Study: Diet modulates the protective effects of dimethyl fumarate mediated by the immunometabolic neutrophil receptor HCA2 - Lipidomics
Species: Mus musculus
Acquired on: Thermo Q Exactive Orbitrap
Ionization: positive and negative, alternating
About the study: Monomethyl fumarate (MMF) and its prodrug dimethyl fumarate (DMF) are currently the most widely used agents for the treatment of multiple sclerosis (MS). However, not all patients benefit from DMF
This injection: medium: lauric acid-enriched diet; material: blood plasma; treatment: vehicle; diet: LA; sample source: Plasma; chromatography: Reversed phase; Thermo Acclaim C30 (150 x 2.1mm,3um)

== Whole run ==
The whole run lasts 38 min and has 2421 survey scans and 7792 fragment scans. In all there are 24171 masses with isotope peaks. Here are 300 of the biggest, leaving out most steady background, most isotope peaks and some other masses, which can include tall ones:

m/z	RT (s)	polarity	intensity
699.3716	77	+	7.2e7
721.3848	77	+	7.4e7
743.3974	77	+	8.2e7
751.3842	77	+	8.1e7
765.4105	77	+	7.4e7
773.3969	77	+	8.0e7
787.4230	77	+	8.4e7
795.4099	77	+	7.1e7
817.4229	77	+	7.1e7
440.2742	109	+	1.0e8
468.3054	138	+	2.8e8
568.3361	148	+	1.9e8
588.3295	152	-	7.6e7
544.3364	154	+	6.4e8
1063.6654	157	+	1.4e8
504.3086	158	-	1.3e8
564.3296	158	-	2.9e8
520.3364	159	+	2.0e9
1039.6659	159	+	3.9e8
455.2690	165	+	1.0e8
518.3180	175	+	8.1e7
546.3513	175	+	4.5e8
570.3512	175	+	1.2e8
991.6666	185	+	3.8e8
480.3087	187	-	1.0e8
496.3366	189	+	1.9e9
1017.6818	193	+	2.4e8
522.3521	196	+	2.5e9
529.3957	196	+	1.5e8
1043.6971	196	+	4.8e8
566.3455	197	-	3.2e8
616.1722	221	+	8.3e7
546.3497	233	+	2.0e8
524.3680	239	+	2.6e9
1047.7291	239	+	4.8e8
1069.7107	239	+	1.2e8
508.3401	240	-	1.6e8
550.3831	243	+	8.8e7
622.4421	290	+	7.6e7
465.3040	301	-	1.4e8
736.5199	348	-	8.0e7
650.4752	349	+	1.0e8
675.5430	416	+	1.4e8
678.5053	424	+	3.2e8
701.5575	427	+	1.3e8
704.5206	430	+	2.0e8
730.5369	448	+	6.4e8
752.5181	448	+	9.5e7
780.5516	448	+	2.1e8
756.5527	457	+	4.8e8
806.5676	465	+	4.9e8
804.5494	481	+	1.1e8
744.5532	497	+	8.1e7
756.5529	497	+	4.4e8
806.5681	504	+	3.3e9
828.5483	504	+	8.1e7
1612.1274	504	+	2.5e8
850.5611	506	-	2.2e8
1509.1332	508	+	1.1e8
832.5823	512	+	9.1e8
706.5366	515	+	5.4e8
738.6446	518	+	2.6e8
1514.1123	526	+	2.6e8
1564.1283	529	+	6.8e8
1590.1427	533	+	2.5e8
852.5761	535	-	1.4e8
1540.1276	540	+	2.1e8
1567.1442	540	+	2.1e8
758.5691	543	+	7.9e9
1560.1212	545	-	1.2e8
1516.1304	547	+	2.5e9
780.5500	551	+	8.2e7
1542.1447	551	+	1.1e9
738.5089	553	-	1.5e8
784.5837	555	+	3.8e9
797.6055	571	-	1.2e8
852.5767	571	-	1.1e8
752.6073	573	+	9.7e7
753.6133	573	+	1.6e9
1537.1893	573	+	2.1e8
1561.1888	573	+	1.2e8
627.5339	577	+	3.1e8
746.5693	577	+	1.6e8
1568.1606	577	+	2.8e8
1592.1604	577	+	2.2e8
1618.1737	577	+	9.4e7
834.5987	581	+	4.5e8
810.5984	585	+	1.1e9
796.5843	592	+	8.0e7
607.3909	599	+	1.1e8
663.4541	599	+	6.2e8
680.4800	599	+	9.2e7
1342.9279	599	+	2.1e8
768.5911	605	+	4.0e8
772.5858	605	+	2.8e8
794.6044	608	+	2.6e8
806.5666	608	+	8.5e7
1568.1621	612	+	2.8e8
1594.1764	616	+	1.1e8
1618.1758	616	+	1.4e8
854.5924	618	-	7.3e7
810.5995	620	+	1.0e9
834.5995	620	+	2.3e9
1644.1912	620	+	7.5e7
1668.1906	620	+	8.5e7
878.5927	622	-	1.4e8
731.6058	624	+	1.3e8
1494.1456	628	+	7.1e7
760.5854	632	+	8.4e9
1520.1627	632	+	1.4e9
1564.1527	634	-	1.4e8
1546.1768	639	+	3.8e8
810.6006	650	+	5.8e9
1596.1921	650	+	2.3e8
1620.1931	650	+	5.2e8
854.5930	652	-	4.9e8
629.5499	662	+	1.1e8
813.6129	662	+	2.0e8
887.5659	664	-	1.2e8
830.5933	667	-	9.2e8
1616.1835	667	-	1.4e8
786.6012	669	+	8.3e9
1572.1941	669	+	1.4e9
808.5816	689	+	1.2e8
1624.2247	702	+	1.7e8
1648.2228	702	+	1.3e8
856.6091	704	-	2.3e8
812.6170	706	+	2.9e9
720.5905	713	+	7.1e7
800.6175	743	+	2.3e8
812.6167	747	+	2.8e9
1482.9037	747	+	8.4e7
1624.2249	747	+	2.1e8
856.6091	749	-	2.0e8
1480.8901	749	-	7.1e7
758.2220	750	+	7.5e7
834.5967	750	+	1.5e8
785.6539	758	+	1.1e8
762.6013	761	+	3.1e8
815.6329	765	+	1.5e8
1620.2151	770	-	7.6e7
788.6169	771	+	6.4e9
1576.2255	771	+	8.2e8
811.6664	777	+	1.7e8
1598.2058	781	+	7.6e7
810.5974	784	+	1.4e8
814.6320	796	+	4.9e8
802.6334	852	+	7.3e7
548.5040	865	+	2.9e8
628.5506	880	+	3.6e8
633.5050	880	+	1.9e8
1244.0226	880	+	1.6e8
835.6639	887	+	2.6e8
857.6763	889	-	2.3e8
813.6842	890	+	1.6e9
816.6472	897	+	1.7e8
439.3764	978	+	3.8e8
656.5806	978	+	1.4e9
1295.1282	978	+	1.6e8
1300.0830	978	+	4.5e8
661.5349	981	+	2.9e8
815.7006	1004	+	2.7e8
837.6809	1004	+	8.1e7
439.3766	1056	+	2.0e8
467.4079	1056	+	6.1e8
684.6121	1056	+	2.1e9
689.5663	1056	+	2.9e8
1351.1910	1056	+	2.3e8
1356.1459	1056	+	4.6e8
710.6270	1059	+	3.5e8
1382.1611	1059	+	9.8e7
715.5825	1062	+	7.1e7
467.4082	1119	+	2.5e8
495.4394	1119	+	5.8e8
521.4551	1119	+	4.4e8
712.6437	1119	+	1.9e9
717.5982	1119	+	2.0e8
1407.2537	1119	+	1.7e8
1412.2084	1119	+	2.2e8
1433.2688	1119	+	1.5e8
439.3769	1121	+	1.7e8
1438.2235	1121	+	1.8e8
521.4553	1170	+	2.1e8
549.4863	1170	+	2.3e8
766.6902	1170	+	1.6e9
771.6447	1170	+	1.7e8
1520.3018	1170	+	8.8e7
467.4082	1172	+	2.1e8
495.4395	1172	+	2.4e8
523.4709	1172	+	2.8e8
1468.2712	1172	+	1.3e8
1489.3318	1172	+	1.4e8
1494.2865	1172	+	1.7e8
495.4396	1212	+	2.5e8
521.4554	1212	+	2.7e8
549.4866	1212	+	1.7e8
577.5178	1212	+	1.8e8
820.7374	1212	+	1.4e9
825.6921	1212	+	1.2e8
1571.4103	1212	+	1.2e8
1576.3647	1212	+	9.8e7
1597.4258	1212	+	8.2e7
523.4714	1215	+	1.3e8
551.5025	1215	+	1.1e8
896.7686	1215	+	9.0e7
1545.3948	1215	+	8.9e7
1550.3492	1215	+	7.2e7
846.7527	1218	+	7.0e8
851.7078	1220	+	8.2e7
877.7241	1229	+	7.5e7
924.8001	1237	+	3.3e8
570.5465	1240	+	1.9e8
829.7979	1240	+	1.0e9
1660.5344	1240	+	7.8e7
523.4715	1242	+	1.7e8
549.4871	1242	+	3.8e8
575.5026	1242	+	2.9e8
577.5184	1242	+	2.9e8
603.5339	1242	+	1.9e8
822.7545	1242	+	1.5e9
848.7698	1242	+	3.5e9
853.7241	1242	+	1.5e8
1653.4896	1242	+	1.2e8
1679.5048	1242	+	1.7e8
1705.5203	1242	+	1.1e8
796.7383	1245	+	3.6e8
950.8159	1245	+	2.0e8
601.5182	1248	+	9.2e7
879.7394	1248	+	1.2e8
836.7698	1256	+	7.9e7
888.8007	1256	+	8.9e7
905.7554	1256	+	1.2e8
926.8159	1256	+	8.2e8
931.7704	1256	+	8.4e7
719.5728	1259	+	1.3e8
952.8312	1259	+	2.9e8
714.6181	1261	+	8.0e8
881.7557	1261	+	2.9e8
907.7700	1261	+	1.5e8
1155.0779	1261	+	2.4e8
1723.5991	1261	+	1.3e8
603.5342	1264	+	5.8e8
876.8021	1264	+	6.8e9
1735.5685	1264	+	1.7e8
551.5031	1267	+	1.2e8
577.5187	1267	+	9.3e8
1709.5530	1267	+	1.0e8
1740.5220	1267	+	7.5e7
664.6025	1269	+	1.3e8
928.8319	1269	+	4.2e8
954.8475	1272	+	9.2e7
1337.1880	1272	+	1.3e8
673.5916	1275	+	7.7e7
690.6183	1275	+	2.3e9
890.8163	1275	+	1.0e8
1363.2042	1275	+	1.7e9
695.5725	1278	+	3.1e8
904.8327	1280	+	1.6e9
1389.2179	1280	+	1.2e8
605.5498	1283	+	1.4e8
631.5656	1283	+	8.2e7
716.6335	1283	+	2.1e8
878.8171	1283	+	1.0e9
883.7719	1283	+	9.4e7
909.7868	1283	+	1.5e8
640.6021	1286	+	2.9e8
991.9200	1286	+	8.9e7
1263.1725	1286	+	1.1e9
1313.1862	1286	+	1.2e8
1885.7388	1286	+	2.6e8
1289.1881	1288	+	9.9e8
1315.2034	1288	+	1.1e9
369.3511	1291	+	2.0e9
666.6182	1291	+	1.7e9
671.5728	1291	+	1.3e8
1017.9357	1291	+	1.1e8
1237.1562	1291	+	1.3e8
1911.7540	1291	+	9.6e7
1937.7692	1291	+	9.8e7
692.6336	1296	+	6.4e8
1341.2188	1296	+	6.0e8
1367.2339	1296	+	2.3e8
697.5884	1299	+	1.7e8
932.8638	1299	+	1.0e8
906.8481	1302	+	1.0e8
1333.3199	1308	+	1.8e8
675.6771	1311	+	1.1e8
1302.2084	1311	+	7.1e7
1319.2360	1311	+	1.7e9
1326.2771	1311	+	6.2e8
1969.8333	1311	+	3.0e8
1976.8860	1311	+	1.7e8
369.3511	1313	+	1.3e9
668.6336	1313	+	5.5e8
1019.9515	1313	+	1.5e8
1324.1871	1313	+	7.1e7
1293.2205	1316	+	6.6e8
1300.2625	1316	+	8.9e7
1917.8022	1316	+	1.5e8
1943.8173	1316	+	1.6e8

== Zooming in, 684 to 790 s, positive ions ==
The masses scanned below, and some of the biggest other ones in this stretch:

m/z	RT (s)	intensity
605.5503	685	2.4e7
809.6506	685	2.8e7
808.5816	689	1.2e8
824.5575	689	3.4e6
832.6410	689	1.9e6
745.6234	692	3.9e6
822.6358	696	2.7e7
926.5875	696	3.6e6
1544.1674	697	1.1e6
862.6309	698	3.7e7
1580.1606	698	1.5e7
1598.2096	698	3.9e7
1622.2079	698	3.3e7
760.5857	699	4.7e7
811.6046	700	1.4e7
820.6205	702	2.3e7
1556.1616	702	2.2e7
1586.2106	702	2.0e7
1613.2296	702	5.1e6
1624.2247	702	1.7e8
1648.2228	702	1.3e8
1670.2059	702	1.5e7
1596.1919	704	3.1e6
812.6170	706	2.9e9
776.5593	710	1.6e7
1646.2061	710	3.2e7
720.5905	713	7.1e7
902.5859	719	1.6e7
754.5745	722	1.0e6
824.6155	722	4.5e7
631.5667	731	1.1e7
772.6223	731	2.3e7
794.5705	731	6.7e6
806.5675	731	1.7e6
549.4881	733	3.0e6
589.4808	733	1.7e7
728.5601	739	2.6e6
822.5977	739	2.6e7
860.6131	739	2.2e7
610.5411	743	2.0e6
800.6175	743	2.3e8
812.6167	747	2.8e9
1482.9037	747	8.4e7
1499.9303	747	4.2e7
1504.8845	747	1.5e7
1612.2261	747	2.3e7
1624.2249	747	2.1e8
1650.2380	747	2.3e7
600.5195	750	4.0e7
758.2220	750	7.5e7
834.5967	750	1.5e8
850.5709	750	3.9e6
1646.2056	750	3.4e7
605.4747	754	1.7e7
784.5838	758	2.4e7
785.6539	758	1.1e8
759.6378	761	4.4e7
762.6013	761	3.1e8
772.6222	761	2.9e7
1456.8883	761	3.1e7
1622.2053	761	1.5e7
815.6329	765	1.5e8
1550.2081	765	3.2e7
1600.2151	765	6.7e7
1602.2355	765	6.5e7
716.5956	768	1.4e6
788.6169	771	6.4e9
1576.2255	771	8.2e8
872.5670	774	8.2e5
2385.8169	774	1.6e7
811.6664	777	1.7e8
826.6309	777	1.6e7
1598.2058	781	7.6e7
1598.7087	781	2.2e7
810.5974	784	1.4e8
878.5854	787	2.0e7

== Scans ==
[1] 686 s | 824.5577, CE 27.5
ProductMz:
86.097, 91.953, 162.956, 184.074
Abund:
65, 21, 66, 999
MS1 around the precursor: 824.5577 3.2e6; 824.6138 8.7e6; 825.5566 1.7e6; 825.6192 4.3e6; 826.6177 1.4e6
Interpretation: Likely the lipid PC 36:2 (C44H84NO8P, [M+K]+). Another ion of the same compound would help confirm this. (p = 0.88) The spectrum may be mixed.
Peaks: 162.956: C2H5KO4P+; 86.097: C5H12N+

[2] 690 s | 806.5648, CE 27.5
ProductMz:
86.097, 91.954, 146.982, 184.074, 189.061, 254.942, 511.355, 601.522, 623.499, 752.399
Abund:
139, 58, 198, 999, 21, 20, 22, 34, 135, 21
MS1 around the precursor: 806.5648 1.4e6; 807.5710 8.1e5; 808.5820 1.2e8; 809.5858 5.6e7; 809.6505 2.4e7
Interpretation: Ion C46H81NO8P+, likely [M+H]+ of C46H80NO8P; structure open. (p = 0.87). Class: Glycerophospholipids.
Peaks: 184.074: C5H15NO4P+; 86.097: C5H12N+

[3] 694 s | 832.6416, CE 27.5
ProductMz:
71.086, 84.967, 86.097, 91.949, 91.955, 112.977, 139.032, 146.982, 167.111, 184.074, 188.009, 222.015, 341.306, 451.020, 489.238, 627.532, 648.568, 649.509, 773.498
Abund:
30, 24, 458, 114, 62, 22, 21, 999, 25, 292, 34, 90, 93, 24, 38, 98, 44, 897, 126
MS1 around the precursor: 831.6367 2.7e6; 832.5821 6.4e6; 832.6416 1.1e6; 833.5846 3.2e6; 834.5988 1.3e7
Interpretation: Likely the lipid SM 42:4;O2 (C47H89N2O6P, [M+Na]+). The selected precursor is its M+1 isotope peak. (p = 0.89) The spectrum may be mixed.

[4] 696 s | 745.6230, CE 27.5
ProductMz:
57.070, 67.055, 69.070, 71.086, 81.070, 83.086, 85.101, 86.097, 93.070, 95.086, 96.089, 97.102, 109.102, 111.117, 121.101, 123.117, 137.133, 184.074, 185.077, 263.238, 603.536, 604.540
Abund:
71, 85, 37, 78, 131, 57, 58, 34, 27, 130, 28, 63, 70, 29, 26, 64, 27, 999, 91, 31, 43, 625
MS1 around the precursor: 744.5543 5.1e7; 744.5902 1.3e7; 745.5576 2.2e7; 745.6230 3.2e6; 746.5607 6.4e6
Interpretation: Ion C42H86N2O6P+, likely [M+H]+ of C42H85N2O6P; structure open. (p = 0.79) The spectrum may be mixed.
Peaks: 184.074: C5H15NO4P+; 123.117: C9H15+; 109.102: C8H13+; 97.102: C7H13+; 95.086: C7H11+; 85.101: C6H13+; 83.086: C6H11+; 81.070: C6H9+; 71.086: C5H11+; 67.055: C5H7+; 57.070: C4H9+

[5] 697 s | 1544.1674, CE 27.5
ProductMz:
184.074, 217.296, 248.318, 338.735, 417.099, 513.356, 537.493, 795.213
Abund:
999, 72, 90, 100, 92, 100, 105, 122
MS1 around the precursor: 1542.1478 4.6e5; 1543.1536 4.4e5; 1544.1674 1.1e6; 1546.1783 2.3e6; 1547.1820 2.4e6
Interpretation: Best ion formula, uncertain: C86H165N2O16P2+.
Peaks: 184.074: C5H15NO4P+

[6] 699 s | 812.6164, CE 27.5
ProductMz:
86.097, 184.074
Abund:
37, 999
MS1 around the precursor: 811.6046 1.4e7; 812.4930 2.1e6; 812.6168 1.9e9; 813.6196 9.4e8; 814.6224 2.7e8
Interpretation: Lipid PC 38:3 (C46H86NO8P, [M+H]+); chains and positions are not fixed. (p = 0.97).
Peaks: 184.074: C5H15NO4P+

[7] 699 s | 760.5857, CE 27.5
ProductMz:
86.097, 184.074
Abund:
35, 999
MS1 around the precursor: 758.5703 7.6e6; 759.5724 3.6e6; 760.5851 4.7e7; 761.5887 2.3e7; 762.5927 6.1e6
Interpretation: Ion C42H83NO8P+, likely [M+H]+ of C42H82NO8P; structure open. (p = 0.89). Class: Glycerophospholipids.
Peaks: 184.074: C5H15NO4P+

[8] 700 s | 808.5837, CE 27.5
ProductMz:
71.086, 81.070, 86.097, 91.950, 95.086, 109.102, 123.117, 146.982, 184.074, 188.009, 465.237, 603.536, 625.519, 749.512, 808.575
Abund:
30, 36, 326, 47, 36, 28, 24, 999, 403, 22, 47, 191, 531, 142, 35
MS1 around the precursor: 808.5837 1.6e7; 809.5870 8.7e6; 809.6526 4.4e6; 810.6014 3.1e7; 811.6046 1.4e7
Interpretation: This mass peaks at the same time as that of scan 1, and the two masses fit one molecule, C44H84NO8P, as [M+K]+ there and [M+Na]+ here. So this ion is probably C44H84NNaO8P+.
Peaks: 749.512: C41H75NaO8P+ (C3H9N lost); 465.237: C23H39NaO6P+; 146.982: C2H5NaO4P+; 86.097: C5H12N+

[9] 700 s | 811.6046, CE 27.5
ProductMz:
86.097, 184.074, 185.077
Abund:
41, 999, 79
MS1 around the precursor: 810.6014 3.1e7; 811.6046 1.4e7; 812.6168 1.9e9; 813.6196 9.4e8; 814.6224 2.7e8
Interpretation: Lipid PC 38:4 (C46H84NO8P, [M+H]+); chains and positions are not fixed. The selected precursor is its M+1 isotope peak. (p = 0.91)

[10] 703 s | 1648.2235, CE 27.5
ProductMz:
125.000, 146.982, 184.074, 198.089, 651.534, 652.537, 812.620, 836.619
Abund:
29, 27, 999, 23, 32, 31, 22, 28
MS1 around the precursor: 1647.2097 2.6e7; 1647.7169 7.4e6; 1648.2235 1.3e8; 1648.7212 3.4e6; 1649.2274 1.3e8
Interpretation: Best ion formula, uncertain: C94H173N2O16P2+.
Peaks: 184.074: C5H15NO4P+

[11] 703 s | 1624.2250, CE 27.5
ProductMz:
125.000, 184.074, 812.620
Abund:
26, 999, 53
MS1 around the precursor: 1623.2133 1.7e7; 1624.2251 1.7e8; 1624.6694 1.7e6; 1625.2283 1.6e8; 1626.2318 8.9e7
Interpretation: Comes out with scan 6, and together they fit one molecule, C46H86NO8P, as [M+H]+ there and [2M+H]+ here. Likely the lipid PC 38:3 (C46H86NO8P, [2M+H]+). Another ion of the same compound would help confirm this. (p = 0.89).
Peaks: 184.074: C5H15NO4P+

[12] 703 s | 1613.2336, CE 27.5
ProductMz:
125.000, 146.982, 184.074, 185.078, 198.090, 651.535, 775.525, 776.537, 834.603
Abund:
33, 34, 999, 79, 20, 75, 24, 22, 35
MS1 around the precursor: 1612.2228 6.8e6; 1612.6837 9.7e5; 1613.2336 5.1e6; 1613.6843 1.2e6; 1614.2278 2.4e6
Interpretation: Best ion formula, uncertain: C90H172N3O16P2+.

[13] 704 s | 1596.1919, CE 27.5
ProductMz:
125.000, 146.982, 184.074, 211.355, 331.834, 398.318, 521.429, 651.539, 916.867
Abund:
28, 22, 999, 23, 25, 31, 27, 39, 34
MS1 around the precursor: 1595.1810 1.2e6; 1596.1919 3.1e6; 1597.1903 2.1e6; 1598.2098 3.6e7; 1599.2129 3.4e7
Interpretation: Best ion formula, uncertain: C90H169N2O16P2+.
Peaks: 184.074: C5H15NO4P+

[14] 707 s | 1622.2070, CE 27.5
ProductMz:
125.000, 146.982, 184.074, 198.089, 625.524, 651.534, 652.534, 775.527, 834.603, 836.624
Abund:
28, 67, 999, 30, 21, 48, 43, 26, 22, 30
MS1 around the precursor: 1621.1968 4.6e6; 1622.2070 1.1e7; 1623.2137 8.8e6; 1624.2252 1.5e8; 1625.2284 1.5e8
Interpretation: Best ion formula, uncertain: C90H172N2NaO16P2+.
Peaks: 146.982: C2H5NaO4P+

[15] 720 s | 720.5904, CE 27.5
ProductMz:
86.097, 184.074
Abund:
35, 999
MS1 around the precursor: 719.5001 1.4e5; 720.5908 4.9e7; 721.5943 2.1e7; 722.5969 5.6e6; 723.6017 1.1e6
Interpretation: Composition C40H83NO7P+; not identified further. (p = 1.00). Class: Glycerophospholipids.
Peaks: 184.074: C5H15NO4P+

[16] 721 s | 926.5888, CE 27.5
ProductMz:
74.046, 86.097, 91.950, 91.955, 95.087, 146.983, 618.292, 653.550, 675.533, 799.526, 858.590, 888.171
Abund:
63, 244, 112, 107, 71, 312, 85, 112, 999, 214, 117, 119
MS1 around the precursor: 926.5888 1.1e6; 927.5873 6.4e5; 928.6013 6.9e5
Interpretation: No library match. No confident formula. By mass alone: 95.087 C7H11+, 86.097 C5H12N+.

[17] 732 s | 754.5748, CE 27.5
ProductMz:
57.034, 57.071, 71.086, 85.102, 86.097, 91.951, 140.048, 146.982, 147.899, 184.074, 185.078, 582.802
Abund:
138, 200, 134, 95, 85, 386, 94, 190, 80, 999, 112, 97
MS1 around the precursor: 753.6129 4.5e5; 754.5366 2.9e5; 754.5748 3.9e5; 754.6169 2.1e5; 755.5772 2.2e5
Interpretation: Ion C43H81NO7P+, likely [M+H]+ of C43H80NO7P; structure open. (p = 1.00). Class: Glycerophospholipids.
Peaks: 184.074: C5H15NO4P+; 140.048: C3H11NO3P+; 86.097: C5H12N+; 85.102: C6H13+; 71.086: C5H11+; 57.071: C4H9+; 57.034: C3H5O+

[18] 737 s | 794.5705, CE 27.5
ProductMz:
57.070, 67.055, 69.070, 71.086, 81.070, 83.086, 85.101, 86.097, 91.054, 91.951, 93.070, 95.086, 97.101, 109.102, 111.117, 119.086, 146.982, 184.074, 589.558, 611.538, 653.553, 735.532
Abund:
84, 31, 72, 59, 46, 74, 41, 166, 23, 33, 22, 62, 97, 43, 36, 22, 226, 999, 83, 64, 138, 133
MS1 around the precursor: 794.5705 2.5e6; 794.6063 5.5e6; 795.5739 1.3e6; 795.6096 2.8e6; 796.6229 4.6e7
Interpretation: Composition C45H81NO8P+; not identified further. (p = 0.90). Class: Glycerophospholipids.
Peaks: 735.532: C43H76O7P+ (C2H5NO lost); 653.553: C43H73O4+ (C2H8NO4P lost); 589.558: C39H73O3+; 184.074: C5H15NO4P+; 109.102: C8H13+; 97.101: C7H13+; 95.086: C7H11+; 86.097: C5H12N+; 85.101: C6H13+; 83.086: C6H11+; 81.070: C6H9+; 71.086: C5H11+; 69.070: C5H9+; 57.070: C4H9+

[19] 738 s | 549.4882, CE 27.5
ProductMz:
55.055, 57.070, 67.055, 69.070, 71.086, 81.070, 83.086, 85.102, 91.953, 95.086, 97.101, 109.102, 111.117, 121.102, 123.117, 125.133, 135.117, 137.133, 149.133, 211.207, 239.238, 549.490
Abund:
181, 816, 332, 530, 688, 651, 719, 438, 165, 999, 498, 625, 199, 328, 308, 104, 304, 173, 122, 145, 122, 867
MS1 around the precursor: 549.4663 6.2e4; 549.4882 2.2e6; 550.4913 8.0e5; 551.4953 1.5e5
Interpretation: Ion C35H65O4+, likely [M+H-H2O]+ of C35H66O5; structure open. (p = 0.96). Class: Glycerolipids.
Peaks: 549.490: C35H65O4+ precursor; 239.238: C16H31O+; 211.207: C14H27O+; 149.133: C11H17+; 137.133: C10H17+; 135.117: C10H15+; 125.133: C9H17+; 123.117: C9H15+; 121.102: C9H13+; 111.117: C8H15+; 109.102: C8H13+; 97.101: C7H13+; 95.086: C7H11+; 85.102: C6H13+; 83.086: C6H11+; 81.070: C6H9+; 71.086: C5H11+; 69.070: C5H9+; 67.055: C5H7+; 57.070: C4H9+; 55.055: C4H7+

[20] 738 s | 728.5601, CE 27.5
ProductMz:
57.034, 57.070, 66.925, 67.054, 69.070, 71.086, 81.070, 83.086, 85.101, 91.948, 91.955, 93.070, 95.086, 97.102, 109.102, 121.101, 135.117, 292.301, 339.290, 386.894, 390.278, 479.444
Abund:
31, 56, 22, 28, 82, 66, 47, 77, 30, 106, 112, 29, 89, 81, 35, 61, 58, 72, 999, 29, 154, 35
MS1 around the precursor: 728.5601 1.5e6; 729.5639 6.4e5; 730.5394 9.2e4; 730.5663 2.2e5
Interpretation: Ion C41H79NO7P+, likely [M+H]+ of C41H78NO7P; structure open. (p = 0.93). Class: Glycerophospholipids.
Peaks: 339.290: C21H39O3+; 292.301: C20H38N+; 135.117: C10H15+; 121.101: C9H13+; 97.102: C7H13+; 95.086: C7H11+; 83.086: C6H11+; 81.070: C6H9+; 71.086: C5H11+; 69.070: C5H9+; 57.070: C4H9+

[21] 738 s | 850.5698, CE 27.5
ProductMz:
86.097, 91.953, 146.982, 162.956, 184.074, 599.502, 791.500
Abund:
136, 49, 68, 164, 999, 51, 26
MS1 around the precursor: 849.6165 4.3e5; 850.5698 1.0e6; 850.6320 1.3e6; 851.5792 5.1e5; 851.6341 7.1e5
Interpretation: Lipid PC 38:3 (C46H86NO8P, [M+K]+); chains and positions are not fixed. Another ion of the same compound would help confirm this. (p = 0.93).
Peaks: 162.956: C2H5KO4P+; 86.097: C5H12N+

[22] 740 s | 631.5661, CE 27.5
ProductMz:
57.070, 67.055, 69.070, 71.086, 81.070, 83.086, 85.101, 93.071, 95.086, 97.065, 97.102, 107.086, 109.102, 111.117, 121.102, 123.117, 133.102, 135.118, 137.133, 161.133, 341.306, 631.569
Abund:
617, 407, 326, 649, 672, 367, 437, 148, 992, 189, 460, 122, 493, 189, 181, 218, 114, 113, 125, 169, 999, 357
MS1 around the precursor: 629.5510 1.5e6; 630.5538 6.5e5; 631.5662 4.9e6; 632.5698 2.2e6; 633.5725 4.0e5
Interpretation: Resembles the [M+H-H2O]+ spectrum of DG 34:1 (m/z 577.5190); the precursor differs by +C4H6. Ion formula C41H75O4+. The scaffold is a hypothesis.
Peaks: 631.569: C41H75O4+ precursor; 161.133: C12H17+; 137.133: C10H17+; 135.118: C10H15+; 133.102: C10H13+; 123.117: C9H15+; 121.102: C9H13+; 111.117: C8H15+; 109.102: C8H13+; 107.086: C8H11+; 97.102: C7H13+; 95.086: C7H11+; 93.071: C7H9+; 85.101: C6H13+; 83.086: C6H11+; 81.070: C6H9+; 71.086: C5H11+; 69.070: C5H9+; 67.055: C5H7+; 57.070: C4H9+

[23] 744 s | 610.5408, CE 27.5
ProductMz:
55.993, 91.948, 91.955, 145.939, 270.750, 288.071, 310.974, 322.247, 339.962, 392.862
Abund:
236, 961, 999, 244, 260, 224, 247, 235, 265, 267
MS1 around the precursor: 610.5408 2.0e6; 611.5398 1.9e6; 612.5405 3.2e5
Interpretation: Reads as inorganic or metal-containing ion. (p = 0.65)

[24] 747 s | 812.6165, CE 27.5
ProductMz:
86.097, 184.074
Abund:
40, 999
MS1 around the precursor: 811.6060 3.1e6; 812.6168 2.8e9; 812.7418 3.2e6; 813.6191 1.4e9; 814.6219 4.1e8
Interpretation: Comes out with scan 21, and the two masses fit one molecule, C46H86NO8P, as [M+K]+ there and [M+H]+ here. Lipid PC 38:3 (C46H86NO8P, [M+H]+); chains and positions are not fixed. (p = 0.97).
Peaks: 184.074: C5H15NO4P+

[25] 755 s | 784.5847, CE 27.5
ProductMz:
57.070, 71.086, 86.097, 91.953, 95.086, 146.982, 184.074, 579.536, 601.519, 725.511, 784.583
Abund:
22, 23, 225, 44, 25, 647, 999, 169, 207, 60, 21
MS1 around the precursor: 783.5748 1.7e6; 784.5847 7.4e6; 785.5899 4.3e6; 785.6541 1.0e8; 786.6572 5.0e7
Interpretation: Composition C42H84NNaO8P+; not identified further. (p = 0.95). Class: Glycerophospholipids.
Peaks: 784.583: C42H84NNaO8P+ precursor; 725.511: C39H75NaO8P+ (C3H9N lost); 146.982: C2H5NaO4P+; 86.097: C5H12N+

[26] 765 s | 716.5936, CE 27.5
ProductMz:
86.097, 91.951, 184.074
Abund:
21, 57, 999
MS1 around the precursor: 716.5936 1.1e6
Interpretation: Likely the lipid PC O-33:0 (C41H84NO7P, [M+H-H2O]+). (p = 0.71).
Peaks: 184.074: C5H15NO4P+

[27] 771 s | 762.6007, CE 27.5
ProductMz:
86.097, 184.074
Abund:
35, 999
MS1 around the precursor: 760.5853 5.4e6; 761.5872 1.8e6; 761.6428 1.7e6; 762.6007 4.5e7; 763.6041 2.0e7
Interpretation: Lipid PC 34:0 (C42H84NO8P, [M+H]+); chains and positions are not fixed. (p = 0.93).
Peaks: 184.074: C5H15NO4P+

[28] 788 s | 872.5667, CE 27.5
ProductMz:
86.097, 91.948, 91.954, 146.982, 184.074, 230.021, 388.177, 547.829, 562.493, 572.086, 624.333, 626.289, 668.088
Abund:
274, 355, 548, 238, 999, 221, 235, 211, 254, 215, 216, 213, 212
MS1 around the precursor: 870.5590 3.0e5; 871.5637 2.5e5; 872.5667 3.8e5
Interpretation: Best ion formula, uncertain: C46H83NO12P+. (p = 0.61).
Peaks: 562.493: C32H69NO4P+; 230.021: C8H9NO5P+; 184.074: C5H15NO4P+; 86.097: C5H12N+

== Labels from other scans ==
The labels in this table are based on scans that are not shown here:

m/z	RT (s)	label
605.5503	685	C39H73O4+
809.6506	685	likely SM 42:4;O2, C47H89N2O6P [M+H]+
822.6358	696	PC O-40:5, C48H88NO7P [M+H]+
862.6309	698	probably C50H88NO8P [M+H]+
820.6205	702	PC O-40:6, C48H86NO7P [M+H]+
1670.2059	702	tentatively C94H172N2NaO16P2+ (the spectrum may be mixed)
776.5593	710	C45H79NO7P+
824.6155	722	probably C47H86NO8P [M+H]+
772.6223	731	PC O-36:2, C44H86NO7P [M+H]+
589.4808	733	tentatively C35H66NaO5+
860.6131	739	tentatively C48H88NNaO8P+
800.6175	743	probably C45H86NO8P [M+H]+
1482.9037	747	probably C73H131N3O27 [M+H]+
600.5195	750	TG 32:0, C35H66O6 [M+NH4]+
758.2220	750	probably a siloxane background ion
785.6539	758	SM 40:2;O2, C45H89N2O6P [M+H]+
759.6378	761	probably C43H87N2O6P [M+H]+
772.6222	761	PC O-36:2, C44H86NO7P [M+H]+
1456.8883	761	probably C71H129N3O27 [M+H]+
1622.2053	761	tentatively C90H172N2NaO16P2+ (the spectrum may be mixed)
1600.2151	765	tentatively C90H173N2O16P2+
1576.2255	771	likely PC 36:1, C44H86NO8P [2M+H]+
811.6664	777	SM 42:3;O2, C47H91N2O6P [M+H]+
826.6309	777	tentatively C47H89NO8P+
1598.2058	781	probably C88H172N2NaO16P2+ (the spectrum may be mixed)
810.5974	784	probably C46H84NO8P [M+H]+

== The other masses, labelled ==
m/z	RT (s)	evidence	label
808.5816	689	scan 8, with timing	probably [M+Na]+ of the molecule that gives 824.5575 (likely PC 36:2)
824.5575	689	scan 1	likely PC 36:2, C44H84NO8P [M+K]+ (the spectrum may be mixed)
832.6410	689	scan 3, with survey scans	probably an isotope peak of 831.6366
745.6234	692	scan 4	probably C42H85N2O6P [M+H]+ (the spectrum may be mixed)
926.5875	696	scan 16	unlabelled
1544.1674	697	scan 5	tentatively C86H165N2O16P2+
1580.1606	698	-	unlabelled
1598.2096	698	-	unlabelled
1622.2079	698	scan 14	tentatively C90H172N2NaO16P2+
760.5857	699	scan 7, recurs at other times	probably C42H82NO8P [M+H]+ (perhaps background, or a peak's tail)
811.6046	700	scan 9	perhaps an isotope peak of C46H85NO8P+
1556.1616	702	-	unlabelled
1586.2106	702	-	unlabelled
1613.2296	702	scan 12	tentatively C90H172N3O16P2+
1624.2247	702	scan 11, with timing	probably [2M+H]+ of the molecule that gives 812.6170 (PC 38:3)
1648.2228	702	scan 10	tentatively C94H173N2O16P2+
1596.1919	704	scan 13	tentatively C90H169N2O16P2+
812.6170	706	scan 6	PC 38:3, C46H86NO8P [M+H]+
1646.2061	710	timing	probably [2M+Na]+ of the molecule that gives 812.6170 (PC 38:3)
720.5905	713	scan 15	C40H83NO7P+
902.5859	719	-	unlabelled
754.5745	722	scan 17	probably C43H80NO7P [M+H]+
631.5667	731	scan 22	C41H75O4+
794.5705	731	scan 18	C45H81NO8P+
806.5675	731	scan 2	probably C46H80NO8P [M+H]+
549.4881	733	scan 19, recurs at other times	probably C35H66O5 [M+H-H2O]+ (perhaps background, or a peak's tail)
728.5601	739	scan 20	probably C41H78NO7P [M+H]+
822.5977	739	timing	probably [M+Na]+ of the molecule that gives 800.6175 (C45H86NO8P)
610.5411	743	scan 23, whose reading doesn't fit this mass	unlabelled
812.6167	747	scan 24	PC 38:3, C46H86NO8P [M+H]+
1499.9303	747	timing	probably [M+NH4]+ of the molecule that gives 1482.9037 (C73H131N3O27)
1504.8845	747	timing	probably [M+Na]+ of the molecule that gives 1482.9037 (C73H131N3O27)
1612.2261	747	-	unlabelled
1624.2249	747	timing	probably [2M+H]+ of the molecule that gives 812.6167 (PC 38:3)
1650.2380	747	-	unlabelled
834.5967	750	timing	probably [M+Na]+ of the molecule that gives 812.6167 (PC 38:3)
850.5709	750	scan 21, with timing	probably [M+K]+ of the molecule that gives 812.6167 (PC 38:3)
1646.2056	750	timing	probably [2M+Na]+ of the molecule that gives 812.6167 (PC 38:3)
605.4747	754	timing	probably [M+Na]+ of the molecule that gives 600.5195 (TG 32:0)
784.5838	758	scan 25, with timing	probably [M+Na]+ of the molecule that gives 762.6013 (PC 34:0)
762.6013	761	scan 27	PC 34:0, C42H84NO8P [M+H]+
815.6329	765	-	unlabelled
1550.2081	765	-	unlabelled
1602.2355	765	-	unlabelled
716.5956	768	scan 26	likely PC O-33:0, C41H84NO7P [M+H-H2O]+
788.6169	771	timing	probably [M+H]+ of the molecule that gives 1576.2255 (likely PC 36:1)
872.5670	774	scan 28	tentatively C46H83NO12P+
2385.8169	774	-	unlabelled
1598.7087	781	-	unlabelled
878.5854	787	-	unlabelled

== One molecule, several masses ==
- At 689 s, 2 masses probably come from one molecule, likely PC 36:2 (C44H84NO8P): 824.5575 [M+K]+ and 808.5816 [M+Na]+.
- At 706 s, 3 masses probably come from one molecule, PC 38:3 (C46H86NO8P): 812.6170 [M+H]+, 1624.2247 [2M+H]+ and 1646.2061 [2M+Na]+.
- At 743 s, 2 masses probably come from one molecule, C45H86NO8P: 800.6175 [M+H]+ and 822.5977 [M+Na]+.
- At 747 s, 5 masses probably come from one molecule, PC 38:3 (C46H86NO8P): 812.6167 [M+H]+, 834.5967 [M+Na]+, 850.5709 [M+K]+, 1624.2249 [2M+H]+ and 1646.2056 [2M+Na]+.
- At 747 s, 3 masses probably come from one molecule, C73H131N3O27: 1482.9037 [M+H]+, 1504.8845 [M+Na]+ and 1499.9303 [M+NH4]+.
- At 750 s, 2 masses probably come from one molecule, TG 32:0 (C35H66O6): 600.5195 [M+NH4]+ and 605.4747 [M+Na]+.
- At 761 s, 2 masses probably come from one molecule, PC 34:0 (C42H84NO8P): 762.6013 [M+H]+ and 784.5838 [M+Na]+.
- At 771 s, 2 masses probably come from one molecule, likely PC 36:1 (C44H86NO8P): 1576.2255 [2M+H]+ and 788.6169 [M+H]+.